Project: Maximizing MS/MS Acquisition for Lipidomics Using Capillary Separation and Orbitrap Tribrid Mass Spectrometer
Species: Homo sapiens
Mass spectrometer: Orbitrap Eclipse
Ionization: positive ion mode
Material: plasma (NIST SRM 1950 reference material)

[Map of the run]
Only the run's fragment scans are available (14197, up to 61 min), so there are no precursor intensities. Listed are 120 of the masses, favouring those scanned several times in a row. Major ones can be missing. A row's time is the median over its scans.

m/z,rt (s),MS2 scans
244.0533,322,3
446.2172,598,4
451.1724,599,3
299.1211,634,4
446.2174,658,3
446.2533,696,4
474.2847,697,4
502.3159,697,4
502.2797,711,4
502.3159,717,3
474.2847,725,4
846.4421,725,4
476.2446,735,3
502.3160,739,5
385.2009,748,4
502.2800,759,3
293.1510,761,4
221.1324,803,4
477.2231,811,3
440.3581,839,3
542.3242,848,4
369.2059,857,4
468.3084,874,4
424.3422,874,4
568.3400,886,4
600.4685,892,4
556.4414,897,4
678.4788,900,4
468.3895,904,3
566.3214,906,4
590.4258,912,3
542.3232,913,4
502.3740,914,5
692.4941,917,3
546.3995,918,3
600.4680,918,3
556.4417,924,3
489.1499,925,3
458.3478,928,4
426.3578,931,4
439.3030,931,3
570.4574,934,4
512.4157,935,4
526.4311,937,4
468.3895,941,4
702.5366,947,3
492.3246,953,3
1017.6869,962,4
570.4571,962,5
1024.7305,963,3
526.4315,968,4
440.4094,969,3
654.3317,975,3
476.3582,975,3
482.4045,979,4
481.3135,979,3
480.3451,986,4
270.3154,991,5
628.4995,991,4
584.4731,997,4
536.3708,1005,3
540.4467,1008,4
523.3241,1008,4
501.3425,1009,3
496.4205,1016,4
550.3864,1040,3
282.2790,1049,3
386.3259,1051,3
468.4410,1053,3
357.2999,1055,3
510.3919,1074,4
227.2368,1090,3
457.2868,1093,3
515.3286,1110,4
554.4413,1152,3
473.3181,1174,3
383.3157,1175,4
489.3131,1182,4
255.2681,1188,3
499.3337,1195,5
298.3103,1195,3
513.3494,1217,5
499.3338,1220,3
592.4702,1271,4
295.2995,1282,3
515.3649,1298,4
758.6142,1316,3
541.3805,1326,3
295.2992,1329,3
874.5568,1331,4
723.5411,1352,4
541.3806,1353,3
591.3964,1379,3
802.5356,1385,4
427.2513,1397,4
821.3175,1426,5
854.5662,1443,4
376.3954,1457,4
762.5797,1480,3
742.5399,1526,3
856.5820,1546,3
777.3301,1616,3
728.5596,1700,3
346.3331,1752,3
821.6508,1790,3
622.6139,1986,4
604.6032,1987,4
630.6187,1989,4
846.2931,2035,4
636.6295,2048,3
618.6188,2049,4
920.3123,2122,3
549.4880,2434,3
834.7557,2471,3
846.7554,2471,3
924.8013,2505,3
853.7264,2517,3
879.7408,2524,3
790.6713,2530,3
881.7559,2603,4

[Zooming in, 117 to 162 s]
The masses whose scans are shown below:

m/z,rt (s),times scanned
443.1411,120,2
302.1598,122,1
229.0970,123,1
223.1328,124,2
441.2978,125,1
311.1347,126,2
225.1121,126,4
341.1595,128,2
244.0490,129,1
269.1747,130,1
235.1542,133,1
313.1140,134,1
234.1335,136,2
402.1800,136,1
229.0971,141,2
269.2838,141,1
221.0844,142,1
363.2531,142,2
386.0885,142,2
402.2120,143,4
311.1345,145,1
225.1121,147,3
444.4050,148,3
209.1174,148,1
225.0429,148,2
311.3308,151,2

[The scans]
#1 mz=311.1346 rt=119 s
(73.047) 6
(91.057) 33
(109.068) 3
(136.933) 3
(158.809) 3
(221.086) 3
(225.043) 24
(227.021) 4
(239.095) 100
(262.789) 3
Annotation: Reads as siloxane background ion. This scan alone may not settle the call. Confidence 0.93.

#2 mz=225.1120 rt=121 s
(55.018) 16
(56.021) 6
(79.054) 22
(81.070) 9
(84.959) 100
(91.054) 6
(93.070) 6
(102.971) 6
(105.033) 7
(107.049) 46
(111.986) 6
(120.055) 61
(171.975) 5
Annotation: Ion formula C12H17O4+; adduct and structure open. This scan alone may not settle the call. Some main peaks are unassigned, so the spectrum may be mixed.

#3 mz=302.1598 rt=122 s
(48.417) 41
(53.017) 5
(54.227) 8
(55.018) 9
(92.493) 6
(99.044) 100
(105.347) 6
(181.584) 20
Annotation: Ion formula probably C14H24NO6+. Confidence 0.89.
Peak formulas, by exact mass: 55.018 C3H3O+; 99.044 C5H7O2+

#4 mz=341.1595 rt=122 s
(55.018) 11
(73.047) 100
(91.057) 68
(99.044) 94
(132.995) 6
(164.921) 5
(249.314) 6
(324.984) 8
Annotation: Ion formula probably C17H25O7+. Another ion of the same compound would help confirm this. Some main peaks are unassigned, so the spectrum may be mixed.

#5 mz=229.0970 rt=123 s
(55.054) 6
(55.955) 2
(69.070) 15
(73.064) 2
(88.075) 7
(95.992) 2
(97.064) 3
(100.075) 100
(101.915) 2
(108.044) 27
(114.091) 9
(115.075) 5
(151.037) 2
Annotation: Ion formula probably C13H13N2O2+. This scan alone may not settle the call.

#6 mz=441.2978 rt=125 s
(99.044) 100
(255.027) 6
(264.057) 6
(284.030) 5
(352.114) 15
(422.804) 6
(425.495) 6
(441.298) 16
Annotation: Tentatively Maxacalcitol, C=C1C(=CC=C2CCCC3(C)C2CCC3C(C)OCCC(C)(C)O)CC(O)CC1O (C26H42O4, [M+Na]+). Confidence 0.64.
Structure candidates for C26H42O4 [M+Na]+, most likely first: Maxacalcitol, C=C1C(=CC=C2CCCC3(C)C2CCC3C(C)OCCC(C)(C)O)CC(O)CC1O: 64%; none of these: 36%
Peak formulas, by exact mass: 99.044 C5H7O2+; 441.298 precursor

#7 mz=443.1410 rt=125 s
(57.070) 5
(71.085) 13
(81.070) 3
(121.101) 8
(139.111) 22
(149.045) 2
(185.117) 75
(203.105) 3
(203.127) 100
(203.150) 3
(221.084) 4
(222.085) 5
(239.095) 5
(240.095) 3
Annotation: Small ions: 139.111 C9H15O+, 121.101 C9H13+, 71.085 C5H11+. No confident formula. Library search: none.

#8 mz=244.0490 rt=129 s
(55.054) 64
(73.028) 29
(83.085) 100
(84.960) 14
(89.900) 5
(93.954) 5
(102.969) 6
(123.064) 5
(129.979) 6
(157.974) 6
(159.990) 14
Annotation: Small ions: 83.085 C6H11+, 73.028 C3H5O2+, 55.054 C4H7+. No confident formula. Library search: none.

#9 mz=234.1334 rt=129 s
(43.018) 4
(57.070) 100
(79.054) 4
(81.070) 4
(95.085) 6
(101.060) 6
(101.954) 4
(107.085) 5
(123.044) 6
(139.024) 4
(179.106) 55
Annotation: Small ions: 101.060 C5H9O2+, 95.085 C7H11+, 57.070 C4H9+. No confident formula. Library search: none.

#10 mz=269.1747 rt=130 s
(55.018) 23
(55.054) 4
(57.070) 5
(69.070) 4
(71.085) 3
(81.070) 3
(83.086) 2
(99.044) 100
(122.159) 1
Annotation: Ion formula C15H25O4+; adduct and structure open. Confidence 0.99.
Peak formulas, by exact mass: 55.018 C3H3O+; 55.054 C4H7+; 57.070 C4H9+; 99.044 C5H7O2+

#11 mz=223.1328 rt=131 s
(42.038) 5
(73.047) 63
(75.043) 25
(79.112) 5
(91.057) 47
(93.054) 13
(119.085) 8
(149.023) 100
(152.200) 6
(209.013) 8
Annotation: Small ions: 119.085 C9H11+, 93.054 C3H9O3+, 75.043 C3H7O2+. No confident formula. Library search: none.

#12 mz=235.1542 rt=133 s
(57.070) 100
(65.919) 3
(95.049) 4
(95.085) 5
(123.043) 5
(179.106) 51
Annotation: Ion C11H23O5+, likely [M+H]+ of C11H22O5; structure open. Confidence 0.85.
Peak formulas, by exact mass: 57.070 C4H9+; 95.085 C7H11+; 123.043 C7H7O2+

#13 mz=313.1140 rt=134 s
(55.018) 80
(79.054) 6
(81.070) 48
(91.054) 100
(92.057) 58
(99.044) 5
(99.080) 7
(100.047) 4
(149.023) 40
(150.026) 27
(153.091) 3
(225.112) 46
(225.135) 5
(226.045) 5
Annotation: Tentative formulas, best first: C12H17N4O6+, score 0.66. Top candidate: [M+H]+ of C12H16N4O6. Assuming C12H17N4O6+: assigned product ions: 226.045 C8H8N3O5+, 149.023 C8H5O3+, 99.080 C6H11O+, 99.044 C5H7O2+, 91.054 C7H7+, 81.070 C6H9+, 79.054 C6H7+, 55.018 C3H3O+. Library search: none.

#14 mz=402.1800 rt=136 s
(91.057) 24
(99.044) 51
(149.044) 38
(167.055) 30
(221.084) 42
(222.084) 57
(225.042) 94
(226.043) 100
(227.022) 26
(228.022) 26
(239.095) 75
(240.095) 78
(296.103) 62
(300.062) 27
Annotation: Small ions: 149.044 C5H9O5+, 99.044 C5H7O2+. No confident formula. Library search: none.

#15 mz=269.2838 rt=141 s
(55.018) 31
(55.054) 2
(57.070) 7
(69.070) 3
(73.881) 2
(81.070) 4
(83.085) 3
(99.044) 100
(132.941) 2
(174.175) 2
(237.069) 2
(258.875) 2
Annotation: Ion formula probably C18H37O+. Some main peaks are unassigned, so the spectrum may be mixed.

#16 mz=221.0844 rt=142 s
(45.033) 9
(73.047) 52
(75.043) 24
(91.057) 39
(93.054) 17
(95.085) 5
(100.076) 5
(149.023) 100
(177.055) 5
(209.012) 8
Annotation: Small ions: 93.054 C3H9O3+, 75.043 C3H7O2+, 45.033 C2H5O+. No confident formula. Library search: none.

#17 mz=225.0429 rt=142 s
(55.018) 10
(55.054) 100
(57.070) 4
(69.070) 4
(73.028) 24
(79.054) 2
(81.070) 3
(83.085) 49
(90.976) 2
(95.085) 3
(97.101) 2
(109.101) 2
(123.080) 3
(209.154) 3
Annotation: Tentative formulas, best first: C7H13O6S+, score 0.84. Top candidate: [M+H]+ of C7H12O6S. Assuming C7H13O6S+: fragments: 83.085 C6H11+, 73.028 C3H5O2+, 55.054 C4H7+, 55.018 C3H3O+. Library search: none.

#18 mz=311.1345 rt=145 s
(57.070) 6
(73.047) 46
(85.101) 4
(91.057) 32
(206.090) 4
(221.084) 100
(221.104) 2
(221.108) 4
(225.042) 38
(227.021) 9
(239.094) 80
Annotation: Reads as siloxane background ion. Confidence 0.95.

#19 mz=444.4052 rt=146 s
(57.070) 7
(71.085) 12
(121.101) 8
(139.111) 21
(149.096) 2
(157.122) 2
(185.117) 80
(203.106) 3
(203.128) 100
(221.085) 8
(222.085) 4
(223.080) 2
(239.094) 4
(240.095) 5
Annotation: Ion formula C26H54NO4+; adduct and structure open. Confidence 1.00. Class: Fatty Acyls.
Peak formulas, by exact mass: 57.070 C4H9+; 71.085 C5H11+; 121.101 C9H13+; 139.111 C9H15O+; 185.117 C10H17O3+; 203.128 C10H19O4+

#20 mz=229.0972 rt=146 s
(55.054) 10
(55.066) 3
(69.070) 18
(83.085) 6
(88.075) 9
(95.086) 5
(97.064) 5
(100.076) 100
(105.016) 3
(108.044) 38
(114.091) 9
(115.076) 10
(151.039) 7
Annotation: Precursor ion composition C13H13N2O2+; no structure assigned.
Peak formulas, by exact mass: 55.054 C4H7+; 69.070 C5H9+; 97.064 C6H9O+; 108.044 C6H6NO+

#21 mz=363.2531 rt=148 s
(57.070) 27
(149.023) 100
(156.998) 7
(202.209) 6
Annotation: Ion C22H35O4+, likely [M+H]+ of C22H34O4; structure open. Confidence 0.90. Class: Benzene and substituted derivatives.
Peak formulas, by exact mass: 57.070 C4H9+; 149.023 C8H5O3+

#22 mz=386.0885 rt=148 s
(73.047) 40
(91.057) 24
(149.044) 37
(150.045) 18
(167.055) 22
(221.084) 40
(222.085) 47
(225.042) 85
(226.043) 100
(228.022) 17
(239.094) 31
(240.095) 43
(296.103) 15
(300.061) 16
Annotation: Small ions: 149.044 C5H9O5+. No confident formula. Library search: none.

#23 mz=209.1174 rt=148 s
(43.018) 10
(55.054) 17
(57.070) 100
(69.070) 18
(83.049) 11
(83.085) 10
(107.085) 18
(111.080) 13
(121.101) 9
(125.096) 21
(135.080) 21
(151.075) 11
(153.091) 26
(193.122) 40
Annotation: Ion C12H17O3+, likely [M+H]+ of C12H16O3; structure open. Confidence 0.76.
Peak formulas, by exact mass: 43.018 C2H3O+; 55.054 C4H7+; 57.070 C4H9+; 69.070 C5H9+; 83.049 C5H7O+; 83.085 C6H11+; 107.085 C8H11+; 111.080 C7H11O+ (C5H6O2 lost); 121.101 C9H13+ (C3H4O3 lost); 125.096 C8H13O+ (C4H4O2 lost); 135.080 C9H11O+ (C3H6O2 lost); 151.075 C9H11O2+ (C3H6O lost); 153.091 C9H13O2+ (C3H4O lost)

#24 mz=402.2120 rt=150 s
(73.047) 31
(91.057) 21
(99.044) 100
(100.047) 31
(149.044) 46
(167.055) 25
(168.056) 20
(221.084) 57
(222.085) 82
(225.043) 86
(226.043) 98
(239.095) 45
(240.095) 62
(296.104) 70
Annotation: Reads as siloxane background ion. This scan alone may not settle the call. Confidence 0.93.

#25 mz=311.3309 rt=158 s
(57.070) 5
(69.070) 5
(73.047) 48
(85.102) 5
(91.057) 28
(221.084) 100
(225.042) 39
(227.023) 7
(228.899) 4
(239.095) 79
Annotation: Reads as siloxane background ion. Confidence 0.95.

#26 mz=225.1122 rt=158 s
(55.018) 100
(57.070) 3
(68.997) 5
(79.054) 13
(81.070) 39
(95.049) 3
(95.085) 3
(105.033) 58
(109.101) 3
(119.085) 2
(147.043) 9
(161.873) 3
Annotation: Ion formula C12H17O4+; adduct and structure open. Confidence 0.99.
Peak formulas, by exact mass: 55.018 C3H3O+; 68.997 C3HO2+; 79.054 C6H7+; 81.070 C6H9+; 105.033 C7H5O+; 147.043 C9H7O2+

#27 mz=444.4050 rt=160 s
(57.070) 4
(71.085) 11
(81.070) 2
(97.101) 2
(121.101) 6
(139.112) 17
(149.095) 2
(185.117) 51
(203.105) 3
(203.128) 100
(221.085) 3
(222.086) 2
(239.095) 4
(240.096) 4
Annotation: Ion C26H54NO4+, likely [M+NH4]+ of C26H50O4; structure open. Confidence 0.96.
Structure candidates for C26H50O4 [M+NH4]+, most likely first: bis (2ethylhexyl) sebacate, CCCCC(CC)COC(=O)CCCCCCCCC(=O)OCC(CC)CCCC: 22%; Dioctyl sebacate, CCCCCCCCOC(=O)CCCCCCCCC(=O)OCCCCCCCC: 8%; none of these: 70%
Peak formulas, by exact mass: 71.085 C5H11+; 121.101 C9H13+; 139.112 C9H15O+; 185.117 C10H17O3+; 203.128 C10H19O4+

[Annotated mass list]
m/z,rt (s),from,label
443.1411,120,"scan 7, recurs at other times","not assigned (perhaps background, or a peak's tail)"
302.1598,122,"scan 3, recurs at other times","tentatively C14H24NO6+ (perhaps background, or a peak's tail)"
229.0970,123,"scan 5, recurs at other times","tentatively C13H13N2O2+ (perhaps background, or a peak's tail)"
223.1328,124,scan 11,not assigned
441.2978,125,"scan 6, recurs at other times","tentatively Maxacalcitol, C26H42O4 [M+Na]+ (perhaps background, or a peak's tail)"
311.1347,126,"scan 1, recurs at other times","probably a siloxane background ion (perhaps background, or a peak's tail)"
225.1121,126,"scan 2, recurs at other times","probably C12H17O4+ (the spectrum may be mixed) (perhaps background, or a peak's tail)"
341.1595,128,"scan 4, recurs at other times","tentatively C17H25O7+ (the spectrum may be mixed) (perhaps background, or a peak's tail)"
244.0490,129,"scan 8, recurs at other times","not assigned (perhaps background, or a peak's tail)"
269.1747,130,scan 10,C15H25O4+
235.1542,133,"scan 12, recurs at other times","probably C11H22O5 [M+H]+ (perhaps background, or a peak's tail)"
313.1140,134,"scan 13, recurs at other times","not assigned (perhaps background, or a peak's tail)"
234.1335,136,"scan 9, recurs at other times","not assigned (perhaps background, or a peak's tail)"
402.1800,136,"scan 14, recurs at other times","not assigned (perhaps background, or a peak's tail)"
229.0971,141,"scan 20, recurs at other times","C13H13N2O2+ (perhaps background, or a peak's tail)"
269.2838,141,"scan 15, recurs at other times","tentatively C18H37O+ (the spectrum may be mixed) (perhaps background, or a peak's tail)"
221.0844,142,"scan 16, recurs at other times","not assigned (perhaps background, or a peak's tail)"
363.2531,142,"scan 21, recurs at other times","probably C22H34O4 [M+H]+ (perhaps background, or a peak's tail)"
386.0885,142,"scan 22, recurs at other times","not assigned (perhaps background, or a peak's tail)"
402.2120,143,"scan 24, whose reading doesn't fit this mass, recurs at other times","not assigned (perhaps background, or a peak's tail)"
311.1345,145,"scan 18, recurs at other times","probably a siloxane background ion (perhaps background, or a peak's tail)"
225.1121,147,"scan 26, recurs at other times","C12H17O4+ (perhaps background, or a peak's tail)"
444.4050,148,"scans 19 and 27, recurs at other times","probably C26H50O4 [M+NH4]+ (perhaps background, or a peak's tail)"
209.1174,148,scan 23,probably C12H16O3 [M+H]+
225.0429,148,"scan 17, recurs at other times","not assigned (perhaps background, or a peak's tail)"
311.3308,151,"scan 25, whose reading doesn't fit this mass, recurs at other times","not assigned (perhaps background, or a peak's tail)"